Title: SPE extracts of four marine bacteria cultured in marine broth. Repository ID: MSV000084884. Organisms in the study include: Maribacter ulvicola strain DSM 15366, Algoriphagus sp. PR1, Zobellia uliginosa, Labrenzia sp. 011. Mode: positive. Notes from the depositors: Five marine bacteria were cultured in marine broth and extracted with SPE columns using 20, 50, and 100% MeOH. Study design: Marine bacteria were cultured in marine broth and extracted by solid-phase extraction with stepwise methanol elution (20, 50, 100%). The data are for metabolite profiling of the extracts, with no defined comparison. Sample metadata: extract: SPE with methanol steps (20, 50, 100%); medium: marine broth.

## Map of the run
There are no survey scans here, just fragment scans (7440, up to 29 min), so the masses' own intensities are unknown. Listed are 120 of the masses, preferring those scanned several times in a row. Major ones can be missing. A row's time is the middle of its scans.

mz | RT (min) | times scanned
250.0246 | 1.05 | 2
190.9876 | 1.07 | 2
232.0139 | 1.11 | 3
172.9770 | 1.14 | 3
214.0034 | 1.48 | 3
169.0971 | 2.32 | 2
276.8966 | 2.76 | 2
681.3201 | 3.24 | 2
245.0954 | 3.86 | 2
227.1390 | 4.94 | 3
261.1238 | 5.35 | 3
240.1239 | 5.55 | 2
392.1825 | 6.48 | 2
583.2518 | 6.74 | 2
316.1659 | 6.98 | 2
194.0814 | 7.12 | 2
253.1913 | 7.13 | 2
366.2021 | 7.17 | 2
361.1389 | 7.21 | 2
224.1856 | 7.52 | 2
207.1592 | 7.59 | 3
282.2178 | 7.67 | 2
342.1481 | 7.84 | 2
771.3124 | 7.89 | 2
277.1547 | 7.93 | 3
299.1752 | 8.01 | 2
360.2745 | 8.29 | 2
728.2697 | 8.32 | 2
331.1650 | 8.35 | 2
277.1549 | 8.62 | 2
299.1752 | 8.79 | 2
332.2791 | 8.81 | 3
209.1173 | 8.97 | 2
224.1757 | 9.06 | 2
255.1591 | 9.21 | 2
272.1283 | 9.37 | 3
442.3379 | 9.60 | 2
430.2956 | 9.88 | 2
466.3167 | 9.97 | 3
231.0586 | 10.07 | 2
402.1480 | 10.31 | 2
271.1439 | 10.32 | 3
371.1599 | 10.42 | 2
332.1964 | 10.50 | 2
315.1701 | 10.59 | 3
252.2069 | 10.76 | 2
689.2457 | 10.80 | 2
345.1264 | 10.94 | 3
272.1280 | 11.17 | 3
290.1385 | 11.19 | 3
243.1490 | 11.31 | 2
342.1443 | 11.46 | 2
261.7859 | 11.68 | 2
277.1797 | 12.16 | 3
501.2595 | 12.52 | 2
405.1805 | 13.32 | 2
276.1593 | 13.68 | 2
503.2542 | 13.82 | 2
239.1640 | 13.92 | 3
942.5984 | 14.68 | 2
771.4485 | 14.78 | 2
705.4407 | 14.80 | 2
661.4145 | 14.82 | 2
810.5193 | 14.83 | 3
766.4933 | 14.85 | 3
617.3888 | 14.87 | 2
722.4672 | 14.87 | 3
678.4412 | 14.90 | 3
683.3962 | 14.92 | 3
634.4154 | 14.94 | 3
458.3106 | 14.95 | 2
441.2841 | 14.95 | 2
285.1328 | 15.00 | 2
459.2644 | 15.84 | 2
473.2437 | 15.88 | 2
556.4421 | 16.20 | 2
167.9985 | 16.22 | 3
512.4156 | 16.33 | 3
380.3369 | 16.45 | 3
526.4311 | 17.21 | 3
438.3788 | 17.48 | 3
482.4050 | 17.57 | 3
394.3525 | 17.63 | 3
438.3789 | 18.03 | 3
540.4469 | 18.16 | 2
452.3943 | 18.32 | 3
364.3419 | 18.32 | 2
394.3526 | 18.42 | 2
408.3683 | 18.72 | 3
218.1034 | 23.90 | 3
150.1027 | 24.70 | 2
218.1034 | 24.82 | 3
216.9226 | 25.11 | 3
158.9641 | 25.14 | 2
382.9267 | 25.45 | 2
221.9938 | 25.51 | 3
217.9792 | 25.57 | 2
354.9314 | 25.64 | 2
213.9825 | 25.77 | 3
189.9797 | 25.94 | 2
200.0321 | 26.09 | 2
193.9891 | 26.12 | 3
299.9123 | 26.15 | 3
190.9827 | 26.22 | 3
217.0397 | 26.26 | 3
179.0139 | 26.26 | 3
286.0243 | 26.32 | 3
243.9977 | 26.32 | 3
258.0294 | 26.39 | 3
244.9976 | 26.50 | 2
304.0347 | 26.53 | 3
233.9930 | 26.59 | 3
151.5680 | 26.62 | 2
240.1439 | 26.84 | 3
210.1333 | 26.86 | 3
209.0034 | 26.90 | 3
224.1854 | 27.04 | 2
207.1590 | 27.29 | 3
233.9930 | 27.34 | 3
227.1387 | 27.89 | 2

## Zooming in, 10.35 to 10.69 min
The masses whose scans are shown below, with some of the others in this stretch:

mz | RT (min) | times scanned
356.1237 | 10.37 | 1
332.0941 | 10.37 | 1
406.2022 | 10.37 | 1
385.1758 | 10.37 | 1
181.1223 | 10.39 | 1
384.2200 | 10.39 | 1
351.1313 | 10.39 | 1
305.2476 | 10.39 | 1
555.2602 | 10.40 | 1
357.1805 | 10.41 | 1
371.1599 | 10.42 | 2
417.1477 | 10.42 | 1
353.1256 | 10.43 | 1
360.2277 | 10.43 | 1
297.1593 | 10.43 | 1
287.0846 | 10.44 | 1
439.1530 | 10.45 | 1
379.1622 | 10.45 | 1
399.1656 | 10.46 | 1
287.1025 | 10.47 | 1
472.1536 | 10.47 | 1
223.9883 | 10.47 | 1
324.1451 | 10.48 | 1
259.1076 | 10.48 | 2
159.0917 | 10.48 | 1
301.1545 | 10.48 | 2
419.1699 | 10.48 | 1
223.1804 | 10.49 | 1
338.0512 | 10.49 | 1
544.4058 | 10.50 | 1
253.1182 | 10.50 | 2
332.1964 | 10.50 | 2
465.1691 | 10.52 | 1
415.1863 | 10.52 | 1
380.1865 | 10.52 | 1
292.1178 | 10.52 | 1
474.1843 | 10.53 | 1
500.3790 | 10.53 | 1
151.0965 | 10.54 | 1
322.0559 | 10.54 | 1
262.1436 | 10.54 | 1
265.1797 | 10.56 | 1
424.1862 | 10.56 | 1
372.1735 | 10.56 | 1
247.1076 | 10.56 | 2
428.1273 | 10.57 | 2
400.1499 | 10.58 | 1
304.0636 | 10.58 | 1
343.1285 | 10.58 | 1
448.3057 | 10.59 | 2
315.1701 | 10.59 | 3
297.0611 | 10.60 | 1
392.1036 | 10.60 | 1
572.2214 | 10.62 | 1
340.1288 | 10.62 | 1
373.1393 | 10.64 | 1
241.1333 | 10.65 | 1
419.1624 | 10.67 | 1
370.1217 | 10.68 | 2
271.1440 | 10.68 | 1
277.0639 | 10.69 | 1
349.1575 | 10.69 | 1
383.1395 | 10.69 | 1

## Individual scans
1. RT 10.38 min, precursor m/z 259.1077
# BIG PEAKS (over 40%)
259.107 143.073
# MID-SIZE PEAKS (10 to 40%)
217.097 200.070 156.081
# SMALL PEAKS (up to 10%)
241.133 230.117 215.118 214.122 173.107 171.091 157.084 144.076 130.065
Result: Ion formula C14H15N2O3+; adduct and structure open. Estimated probability 1.00. Likely class: Carboxylic acids and derivatives.
Fragment ions:
130.065 C9H8N+ (C5H7NO3 lost)
143.073 C10H9N+•
156.081 C11H10N+ (C3H5NO3 lost)
171.091 C11H11N2+ (C3H4O3 lost)
173.107 C11H13N2+ (C3H2O3 lost)
200.070 C12H10NO2+ (C2H5NO lost)
215.118 C13H15N2O+ (CO2 lost)
217.097 C12H13N2O2+ (C2H2O lost)
259.107 C14H15N2O3+ precursor

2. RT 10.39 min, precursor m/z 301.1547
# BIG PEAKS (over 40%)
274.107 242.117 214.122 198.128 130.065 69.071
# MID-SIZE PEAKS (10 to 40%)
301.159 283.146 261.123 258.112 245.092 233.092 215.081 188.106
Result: C17H21N2O3+; most likely C17H20N2O3 as [M+H]+. No structure assigned. Estimated probability 0.93.
Fragment ions:
69.071 C5H9+
130.065 C9H8N+ (C8H13NO3 lost)
188.106 C12H14NO+ (C5H7NO2 lost)
198.128 C14H16N+ (C3H5NO3 lost)
214.122 C14H16NO+ (C3H5NO2 lost)
215.081 C12H11N2O2+ (C5H10O lost)
233.092 C12H13N2O3+ (C5H8 lost)
242.117 C15H16NO2+ (C2H5NO lost)
245.092 C13H13N2O3+ (C4H8 lost)
258.112 C15H16NO3+ (C2H5N lost)
261.123 C14H17N2O3+ (C3H4 lost)
Structure candidates for C17H20N2O3 [M+H]+, most likely first:
COC(=O)C(Cc1c[nH]c2c(CC=C(C)C)cccc12)=NO (6%)
CC(C)=CCc1ccc2c(CC(=O)NCC(=O)O)c[nH]c2c1 (in silico) (5%)
something else (89%)

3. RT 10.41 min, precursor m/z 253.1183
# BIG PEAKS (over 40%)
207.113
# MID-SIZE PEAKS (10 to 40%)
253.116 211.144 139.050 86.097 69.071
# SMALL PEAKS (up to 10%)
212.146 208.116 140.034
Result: C12H17N2O4+; most likely C12H16N2O4 as [M+H]+. No structure assigned. Estimated probability 0.95. Likely class: Carboxylic acids and derivatives.
Fragment ions:
69.071 C5H9+ (C7H8N2O4 lost)
86.097 C5H12N+ (C7H5NO4 lost)
139.050 C6H7N2O2+ (C6H10O2 lost)
140.034 C6H6NO3+ (C6H11NO lost)
207.113 C11H15N2O2+ (CH2O2 lost)
253.116 C12H17N2O4+ precursor
Structure candidates for C12H16N2O4 [M+H]+, most likely first:
CCC(C)C(NC(=O)c1ncccc1O)C(=O)O (16%)
something else (84%)

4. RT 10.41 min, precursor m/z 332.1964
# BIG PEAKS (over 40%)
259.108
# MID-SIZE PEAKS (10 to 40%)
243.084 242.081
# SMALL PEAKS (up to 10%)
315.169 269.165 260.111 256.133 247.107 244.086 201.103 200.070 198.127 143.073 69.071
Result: Best ion formula, uncertain: C18H26N3O3+. Estimated probability 0.62.
Fragment ions:
69.071 C5H9+
198.127 C14H16N+ (C4H10N2O3 lost)
200.070 C12H10NO2+ (C6H16N2O lost)
201.103 C12H13N2O+ (C6H13NO2 lost)
247.107 C13H15N2O3+ (C5H11N lost)
256.133 C16H18NO2+ (C2H8N2O lost)
259.108 C14H15N2O3+ (C4H11N lost)

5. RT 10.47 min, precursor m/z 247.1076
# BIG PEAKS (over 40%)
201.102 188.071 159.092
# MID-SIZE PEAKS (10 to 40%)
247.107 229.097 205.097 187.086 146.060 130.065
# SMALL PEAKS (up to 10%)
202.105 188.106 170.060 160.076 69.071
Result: C13H14N2O3, seen as [M+H]+. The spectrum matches N-Acetyltryptophan, CC(O)=NC(Cc1c[nH]c2ccccc12)C(=O)O (MSI level 2). Compound class: Organic acids and derivatives > Carboxylic acids and derivatives.
Fragment ions:
130.065 C9H8N+ indolylmethyl (quinolinium)
146.060 C9H8NO+ (C4H7NO2 lost)
159.092 C10H11N2+ tryptophan immonium
160.076 C10H10NO+ (C3H5NO2 lost)
170.060 C11H8NO+ (C2H7NO2 lost)
187.086 C11H11N2O+ (C2H4O2 lost)
188.071 C11H10NO2+ from *C(Cc1c[nH]c2ccccc12)C(=O)O
201.102 C12H13N2O+ (CH2O2 lost)
205.097 C11H13N2O2+ (C2H2O lost)
229.097 C13H13N2O2+ (H2O lost)
247.107 C13H15N2O3+ precursor

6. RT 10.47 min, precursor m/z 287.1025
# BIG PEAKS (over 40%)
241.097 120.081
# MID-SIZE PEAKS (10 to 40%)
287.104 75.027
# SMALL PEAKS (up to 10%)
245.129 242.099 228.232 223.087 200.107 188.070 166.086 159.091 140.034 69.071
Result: [M+H]+ of C15H14N2O4; best candidate, uncertain: O=C(NC(Cc1ccccc1)C(=O)O)c1ncccc1O. Estimated probability 0.66. Likely class: Carboxylic acids and derivatives.
Fragment ions:
120.081 C8H10N+ (C7H5NO4 lost)
140.034 C6H6NO3+ (C9H9NO lost)
200.107 C13H14NO+ (C2HNO3 lost)
241.097 C14H13N2O2+ (CH2O2 lost)
287.104 C15H15N2O4+ precursor
Structure candidates for C15H14N2O4 [M+H]+, most likely first:
O=C(NC(Cc1ccccc1)C(=O)O)c1ncccc1O (66%)
something else (34%)

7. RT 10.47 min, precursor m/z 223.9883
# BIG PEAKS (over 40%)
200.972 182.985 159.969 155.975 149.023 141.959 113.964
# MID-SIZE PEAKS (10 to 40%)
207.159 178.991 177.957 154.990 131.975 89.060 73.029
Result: Likely inorganic or metal-containing ion. Estimated probability 0.80.

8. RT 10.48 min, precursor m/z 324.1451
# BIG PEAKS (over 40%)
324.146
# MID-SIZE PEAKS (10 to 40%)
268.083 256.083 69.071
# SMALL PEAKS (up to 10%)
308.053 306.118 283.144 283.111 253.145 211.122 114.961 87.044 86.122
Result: Precursor loses C4H8 to 268.083, C5H8 to 256.083. Fragments with one fitting formula: 87.044 C4H7O2+, 69.071 C5H9+.

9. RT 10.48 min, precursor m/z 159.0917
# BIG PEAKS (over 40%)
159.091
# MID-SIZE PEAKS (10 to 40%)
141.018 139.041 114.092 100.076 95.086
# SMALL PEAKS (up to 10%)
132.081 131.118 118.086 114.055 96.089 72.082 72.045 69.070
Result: Best ion formula, uncertain: C10H11N2+. This spectrum alone may not be enough to confirm it.

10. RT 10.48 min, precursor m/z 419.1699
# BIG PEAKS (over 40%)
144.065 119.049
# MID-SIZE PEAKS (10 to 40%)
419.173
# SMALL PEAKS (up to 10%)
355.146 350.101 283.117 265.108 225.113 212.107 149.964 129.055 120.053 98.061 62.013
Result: Fragments with one fitting formula: 144.065 C6H10NO3+, 98.061 C5H8NO+.

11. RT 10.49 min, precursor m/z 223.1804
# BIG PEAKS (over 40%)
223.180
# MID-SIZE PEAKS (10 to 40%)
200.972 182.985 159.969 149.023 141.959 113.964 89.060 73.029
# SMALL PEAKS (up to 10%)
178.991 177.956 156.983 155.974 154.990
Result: Best ion formula, uncertain: C13H23N2O+. This spectrum alone may not be enough to confirm it. Some main peaks are unassigned, so the spectrum may be mixed.

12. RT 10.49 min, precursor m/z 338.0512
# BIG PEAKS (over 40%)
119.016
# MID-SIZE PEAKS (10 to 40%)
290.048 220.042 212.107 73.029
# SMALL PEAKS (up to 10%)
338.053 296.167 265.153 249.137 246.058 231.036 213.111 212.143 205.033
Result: Precursor loses CH4S to 290.048. Candidate ion formulas, none certain: C15H16NO4S2+, score 0.70. If right, neutral C15H15NO4S2, [M+H]+. Assuming C15H16NO4S2+: assigned product ions: 290.048 C14H12NO4S+, 246.058 C13H12NO2S+, 220.042 C11H10NO2S+, 212.107 C14H14NO+, 205.033 C11H9O2S+, 119.016 C4H7O2S+, 73.029 C3H5O2+.

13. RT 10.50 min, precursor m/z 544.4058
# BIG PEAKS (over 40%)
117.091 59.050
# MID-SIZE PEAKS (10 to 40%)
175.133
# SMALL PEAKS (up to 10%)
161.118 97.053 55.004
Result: C26H58NO10+; most likely C26H54O10 as [M+NH4]+. No structure assigned. Estimated probability 0.82.
Fragment ions:
59.050 C3H7O+
117.091 C6H13O2+
161.118 C8H17O3+
175.133 C9H19O3+
Structure candidates for C26H54O10 [M+NH4]+, most likely first:
CC(O)COC(C)COC(C)COC(C)COC(C)COC(C)COC(C)COC(C)COCCO (in silico) (13%)
CC(CO)OCC(C)OCC(C)OCC(C)OCC(C)OCC(C)OCC(C)OCC(C)OCCO (in silico) (7%)
something else (80%)

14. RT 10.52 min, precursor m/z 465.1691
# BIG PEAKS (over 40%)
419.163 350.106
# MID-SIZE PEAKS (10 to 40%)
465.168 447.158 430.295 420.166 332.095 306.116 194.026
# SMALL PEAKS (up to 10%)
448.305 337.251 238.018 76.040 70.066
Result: Precursor loses H2O to 447.158, CH2O2 to 419.163. Candidate ion formulas, none certain: C22H29N2O7S+, score 0.76. If right, neutral C22H28N2O7S, [M+H]+. Assuming C22H29N2O7S+: fragment formulas: 447.158 C22H27N2O6S+, 419.163 C21H27N2O5S+, 350.106 C17H20NO5S+, 332.095 C17H18NO4S+, 306.116 C16H20NO3S+, 194.026 C9H8NO2S+, 76.040 C2H6NO2+, 70.066 C4H8N+.

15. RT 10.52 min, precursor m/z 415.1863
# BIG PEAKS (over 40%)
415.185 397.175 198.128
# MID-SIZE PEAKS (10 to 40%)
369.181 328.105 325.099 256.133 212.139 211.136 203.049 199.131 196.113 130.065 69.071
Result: C22H27N2O6+; most likely C22H26N2O6 as [M+H]+. No structure assigned. Estimated probability 0.75.
Fragment ions:
69.071 C5H9+
130.065 C9H8N+
196.113 C14H14N+
198.128 C14H16N+
211.136 C15H17N+•
256.133 C16H18NO2+ (C6H9NO4 lost)
328.105 C17H16N2O5+•
369.181 C21H25N2O4+ (CH2O2 lost)
397.175 C22H25N2O5+ (H2O lost)
415.185 C22H27N2O6+ precursor

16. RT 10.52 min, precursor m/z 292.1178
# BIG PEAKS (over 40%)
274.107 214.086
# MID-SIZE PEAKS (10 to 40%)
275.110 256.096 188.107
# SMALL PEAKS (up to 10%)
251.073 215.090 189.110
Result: Ion formula C15H18NO5+; adduct and structure open. Estimated probability 0.91.
Fragment ions:
188.107 C12H14NO+ (C3H4O4 lost)
214.086 C13H12NO2+ (C2H6O3 lost)
256.096 C15H14NO3+ (2 H2O lost)
274.107 C15H16NO4+ (H2O lost)

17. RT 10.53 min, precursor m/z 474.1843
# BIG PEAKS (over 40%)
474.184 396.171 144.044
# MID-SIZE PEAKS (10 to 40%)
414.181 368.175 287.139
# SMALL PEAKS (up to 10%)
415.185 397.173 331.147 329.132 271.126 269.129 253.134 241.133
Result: Candidate ion formulas, none certain: C27H28N3O3S+, score 0.09.

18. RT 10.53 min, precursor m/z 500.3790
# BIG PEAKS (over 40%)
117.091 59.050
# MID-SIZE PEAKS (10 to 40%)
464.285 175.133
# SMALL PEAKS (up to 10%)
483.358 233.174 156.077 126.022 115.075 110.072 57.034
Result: Likely PPG (8), CC(O)COC(C)COC(C)COC(C)COC(C)COC(C)COC(C)COC(C)CO (C24H50O9, [M+NH4]+). Estimated probability 0.71. Likely class: Organooxygen compounds.
Fragment ions:
57.034 C3H5O+
59.050 C3H7O+
117.091 C6H13O2+
175.133 C9H19O3+
233.174 C12H25O4+
Structure candidates for C24H50O9 [M+NH4]+, most likely first:
PPG (8), CC(O)COC(C)COC(C)COC(C)COC(C)COC(C)COC(C)COC(C)CO (71%)
CC(O)COC(C)COC(C)COC(C)COCC(C)OCC(C)OCC(C)OCC(C)O (6%)
something else (23%)

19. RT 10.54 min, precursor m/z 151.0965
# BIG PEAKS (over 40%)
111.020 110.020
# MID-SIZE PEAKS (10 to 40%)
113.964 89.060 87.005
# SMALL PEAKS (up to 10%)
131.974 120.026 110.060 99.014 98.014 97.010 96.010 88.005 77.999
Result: Best ion formula, uncertain: C6H15O4+. Some main peaks are unassigned, so the spectrum may be mixed.

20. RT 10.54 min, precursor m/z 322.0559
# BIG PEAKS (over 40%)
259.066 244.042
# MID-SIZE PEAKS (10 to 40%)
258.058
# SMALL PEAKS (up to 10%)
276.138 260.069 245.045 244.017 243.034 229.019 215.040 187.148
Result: Candidate ion formulas, none certain: C15H16NO3S2+, score 0.67. If right, neutral C15H15NO3S2, [M+H]+. Assuming C15H16NO3S2+: peaks explained: 258.058 C14H12NO2S+, 244.042 C13H10NO2S+.

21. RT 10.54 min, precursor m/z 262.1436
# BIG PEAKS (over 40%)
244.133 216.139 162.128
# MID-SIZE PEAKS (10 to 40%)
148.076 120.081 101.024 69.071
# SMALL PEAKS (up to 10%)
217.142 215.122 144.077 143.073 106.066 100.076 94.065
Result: C15H20NO3+; most likely C15H19NO3 as [M+H]+. No structure assigned. Estimated probability 0.96. Likely class: Benzene and substituted derivatives.
Fragment ions:
69.071 C5H9+ (C10H11NO3 lost)
94.065 C6H8N+ (C9H12O3 lost)
100.076 C5H10NO+ (C10H10O2 lost)
101.024 C4H5O3+ (C11H15N lost)
106.066 C7H8N+ (C8H12O3 lost)
120.081 C8H10N+ (C7H10O3 lost)
148.076 C9H10NO+ (C6H10O2 lost)
162.128 C11H16N+ (C4H4O3 lost)
216.139 C14H18NO+ (CH2O2 lost)
244.133 C15H18NO2+ (H2O lost)

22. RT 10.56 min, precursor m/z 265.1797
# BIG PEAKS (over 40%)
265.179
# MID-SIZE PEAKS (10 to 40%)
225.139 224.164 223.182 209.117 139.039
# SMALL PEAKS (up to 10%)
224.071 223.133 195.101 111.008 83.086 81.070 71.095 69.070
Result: Best ion formula, uncertain: C16H25O3+.

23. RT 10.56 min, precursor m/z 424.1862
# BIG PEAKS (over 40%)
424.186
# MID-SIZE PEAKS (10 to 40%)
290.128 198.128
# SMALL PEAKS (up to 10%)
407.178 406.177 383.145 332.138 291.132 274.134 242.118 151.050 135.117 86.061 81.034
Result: Best ion formula, uncertain: C23H26N3O5+. Estimated probability 0.66.
Fragment ions:
81.034 C5H5O+
86.061 C4H8NO+
151.050 C7H7N2O2+
198.128 C14H16N+
274.134 C18H16N3+ (C5H10O5 lost)
290.128 C18H16N3O+ (C5H10O4 lost)
332.138 C20H18N3O2+ (C3H8O3 lost)
406.177 C23H24N3O4+ (H2O lost)
424.186 C23H26N3O5+ precursor

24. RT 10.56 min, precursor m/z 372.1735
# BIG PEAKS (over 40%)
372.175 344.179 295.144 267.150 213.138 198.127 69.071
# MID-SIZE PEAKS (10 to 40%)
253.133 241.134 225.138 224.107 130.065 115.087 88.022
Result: Precursor loses CO to 344.179. Fragments with one fitting formula: 130.065 C9H8N+, 115.087 C5H11N2O+, 69.071 C5H9+. Often a marker: 130.065 (indole methylene); isomers are possible. Candidate ion formulas, none certain: C20H26N3O2S+, score 0.48.

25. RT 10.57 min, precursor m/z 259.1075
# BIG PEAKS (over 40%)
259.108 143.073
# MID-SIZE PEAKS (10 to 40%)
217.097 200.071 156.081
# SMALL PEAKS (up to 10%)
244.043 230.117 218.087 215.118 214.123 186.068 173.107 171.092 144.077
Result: Ion formula C14H15N2O3+; adduct and structure open. Estimated probability 1.00. Likely class: Carboxylic acids and derivatives.
Fragment ions:
143.073 C10H9N+•
156.081 C11H10N+ (C3H5NO3 lost)
171.092 C11H11N2+ (C3H4O3 lost)
173.107 C11H13N2+ (C3H2O3 lost)
200.071 C12H10NO2+ (C2H5NO lost)
215.118 C13H15N2O+ (CO2 lost)
217.097 C12H13N2O2+ (C2H2O lost)
259.108 C14H15N2O3+ precursor

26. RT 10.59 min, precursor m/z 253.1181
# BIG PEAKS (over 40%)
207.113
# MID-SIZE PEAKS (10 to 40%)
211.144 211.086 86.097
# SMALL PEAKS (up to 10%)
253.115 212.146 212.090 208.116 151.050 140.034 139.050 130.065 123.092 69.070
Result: C12H17N2O4+; most likely C12H16N2O4 as [M+H]+. No structure assigned. Estimated probability 0.94. Likely class: Carboxylic acids and derivatives.
Fragment ions:
86.097 C5H12N+ (C7H5NO4 lost)
123.092 C7H11N2+ (C5H6O4 lost)
130.065 C9H8N+ (C3H9NO4 lost)
139.050 C6H7N2O2+ (C6H10O2 lost)
140.034 C6H6NO3+ (C6H11NO lost)
207.113 C11H15N2O2+ (CH2O2 lost)
Structure candidates for C12H16N2O4 [M+H]+, most likely first:
CCC(C)C(NC(=O)c1ncccc1O)C(=O)O (16%)
something else (84%)

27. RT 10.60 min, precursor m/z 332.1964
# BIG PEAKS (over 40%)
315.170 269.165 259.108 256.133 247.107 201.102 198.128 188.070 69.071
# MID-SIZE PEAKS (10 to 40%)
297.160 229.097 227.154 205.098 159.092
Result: C18H26N3O3+; most likely C18H22N2O3 as [M+NH4]+. No structure assigned. Estimated probability 0.98.
Fragment ions:
69.071 C5H9+
159.092 C10H11N2+ (C8H15NO3 lost)
188.070 C11H10NO2+ (C7H16N2O lost)
198.128 C14H16N+ (C4H10N2O3 lost)
201.102 C12H13N2O+ (C6H13NO2 lost)
205.098 C11H13N2O2+ (C7H13NO lost)
227.154 C15H19N2+ (C3H7NO3 lost)
229.097 C13H13N2O2+ (C5H13NO lost)
247.107 C13H15N2O3+ (C5H11N lost)
256.133 C16H18NO2+ (C2H8N2O lost)
259.108 C14H15N2O3+ (C4H11N lost)
269.165 C17H21N2O+ (CH5NO2 lost)
297.160 C18H21N2O2+ (H2O + NH3 lost)
315.170 C18H23N2O3+ (NH3 lost)

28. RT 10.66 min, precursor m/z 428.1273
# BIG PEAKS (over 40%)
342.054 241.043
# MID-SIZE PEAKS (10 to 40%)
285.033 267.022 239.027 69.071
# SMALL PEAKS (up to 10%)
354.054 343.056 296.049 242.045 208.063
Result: Candidate ion formulas, none certain: C21H22N3O5S+, score 0.76. If right, neutral C21H21N3O5S, [M+H]+. Assuming C21H22N3O5S+: fragment formulas: 342.054 C16H12N3O4S+, 296.049 C15H10N3O2S+, 285.033 C14H9N2O3S+, 241.043 C13H9N2OS+, 239.027 C13H7N2OS+, 69.071 C5H9+.

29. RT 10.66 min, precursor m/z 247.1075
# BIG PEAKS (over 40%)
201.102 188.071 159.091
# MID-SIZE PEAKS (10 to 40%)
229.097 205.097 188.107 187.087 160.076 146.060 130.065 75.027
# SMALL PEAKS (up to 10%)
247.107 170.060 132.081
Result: Neutral formula C13H14N2O3 ([M+H]+); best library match N-Acetyltryptophan, SMILES CC(O)=NC(Cc1c[nH]c2ccccc12)C(=O)O. Class: Organic acids and derivatives / Carboxylic acids and derivatives.
Fragment ions:
130.065 C9H8N+ indolylmethyl (quinolinium)
132.081 C9H10N+ from *Cc1c[nH]c2ccccc12
146.060 C9H8NO+ (C4H7NO2 lost)
159.091 C10H11N2+ tryptophan immonium
160.076 C10H10NO+ (C3H5NO2 lost)
170.060 C11H8NO+ (C2H7NO2 lost)
187.087 C11H11N2O+ (C2H4O2 lost)
188.071 C11H10NO2+ from *C(Cc1c[nH]c2ccccc12)C(=O)O
201.102 C12H13N2O+ (CH2O2 lost)
205.097 C11H13N2O2+ (C2H2O lost)
229.097 C13H13N2O2+ (H2O lost)
247.107 C13H15N2O3+ precursor

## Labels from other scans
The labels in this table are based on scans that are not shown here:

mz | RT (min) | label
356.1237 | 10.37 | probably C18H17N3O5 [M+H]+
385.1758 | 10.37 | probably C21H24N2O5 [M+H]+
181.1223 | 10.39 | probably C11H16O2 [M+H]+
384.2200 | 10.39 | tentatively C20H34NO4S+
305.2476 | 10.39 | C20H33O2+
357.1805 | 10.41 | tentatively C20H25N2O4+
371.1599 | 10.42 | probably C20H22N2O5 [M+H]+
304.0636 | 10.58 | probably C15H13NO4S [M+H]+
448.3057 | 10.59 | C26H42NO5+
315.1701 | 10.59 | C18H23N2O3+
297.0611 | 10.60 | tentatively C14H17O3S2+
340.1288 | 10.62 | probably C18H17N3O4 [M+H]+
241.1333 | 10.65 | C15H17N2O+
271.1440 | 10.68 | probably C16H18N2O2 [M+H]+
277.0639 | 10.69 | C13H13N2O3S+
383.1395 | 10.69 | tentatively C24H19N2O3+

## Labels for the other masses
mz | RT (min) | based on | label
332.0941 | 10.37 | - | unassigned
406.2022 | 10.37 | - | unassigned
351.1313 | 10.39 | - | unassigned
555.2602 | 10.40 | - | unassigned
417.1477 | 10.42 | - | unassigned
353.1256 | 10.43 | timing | probably [M+K]+ of the molecule that gives 332.1964 (C18H22N2O3)
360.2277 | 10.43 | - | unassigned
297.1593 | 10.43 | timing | probably [M+H-H2O]+ of the molecule that gives 332.1964 (C18H22N2O3)
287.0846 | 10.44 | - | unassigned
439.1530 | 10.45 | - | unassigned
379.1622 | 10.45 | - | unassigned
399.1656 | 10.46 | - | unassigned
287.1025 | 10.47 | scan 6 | tentatively O=C(NC(Cc1ccccc1)C(=O)O)c1ncccc1O, C15H14N2O4 [M+H]+
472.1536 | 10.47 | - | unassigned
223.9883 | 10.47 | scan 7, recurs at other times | probably an inorganic or metal-containing ion (perhaps background, or a peak's tail)
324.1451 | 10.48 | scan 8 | unassigned
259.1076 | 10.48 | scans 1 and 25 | C14H15N2O3+
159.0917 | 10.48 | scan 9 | tentatively C10H11N2+
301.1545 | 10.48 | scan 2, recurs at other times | probably C17H20N2O3 [M+H]+ (perhaps background, or a peak's tail)
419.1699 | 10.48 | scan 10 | unassigned
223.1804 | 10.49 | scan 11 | tentatively C13H23N2O+ (the spectrum may be mixed)
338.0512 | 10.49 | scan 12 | unassigned
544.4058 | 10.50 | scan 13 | probably C26H54O10 [M+NH4]+
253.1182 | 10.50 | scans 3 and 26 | probably C12H16N2O4 [M+H]+
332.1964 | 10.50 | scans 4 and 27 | probably C18H22N2O3 [M+NH4]+
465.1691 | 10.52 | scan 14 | unassigned
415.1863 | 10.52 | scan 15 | probably C22H26N2O6 [M+H]+
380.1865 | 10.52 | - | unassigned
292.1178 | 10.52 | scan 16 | C15H18NO5+
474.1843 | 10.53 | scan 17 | unassigned
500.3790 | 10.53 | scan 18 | likely PPG (8), C24H50O9 [M+NH4]+, usually a lab contaminant
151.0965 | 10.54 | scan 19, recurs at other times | tentatively C6H15O4+ (the spectrum may be mixed) (perhaps background, or a peak's tail)
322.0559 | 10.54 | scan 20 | unassigned
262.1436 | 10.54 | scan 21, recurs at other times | probably C15H19NO3 [M+H]+ (perhaps background, or a peak's tail)
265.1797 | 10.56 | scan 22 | tentatively C16H25O3+
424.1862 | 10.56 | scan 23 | tentatively C23H26N3O5+
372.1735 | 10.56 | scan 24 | unassigned
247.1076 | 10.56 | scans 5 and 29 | putatively N-Acetyltryptophan, C13H14N2O3 [M+H]+
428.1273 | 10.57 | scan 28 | unassigned
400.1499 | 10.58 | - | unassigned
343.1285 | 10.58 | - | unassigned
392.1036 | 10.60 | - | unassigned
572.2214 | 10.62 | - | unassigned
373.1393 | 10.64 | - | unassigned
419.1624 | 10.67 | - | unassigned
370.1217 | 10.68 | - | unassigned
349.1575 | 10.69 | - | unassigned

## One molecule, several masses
- At 10.50 min, 3 masses probably come from one molecule, C18H22N2O3: 332.1964 [M+NH4]+, 353.1256 [M+K]+ and 297.1593 [M+H-H2O]+.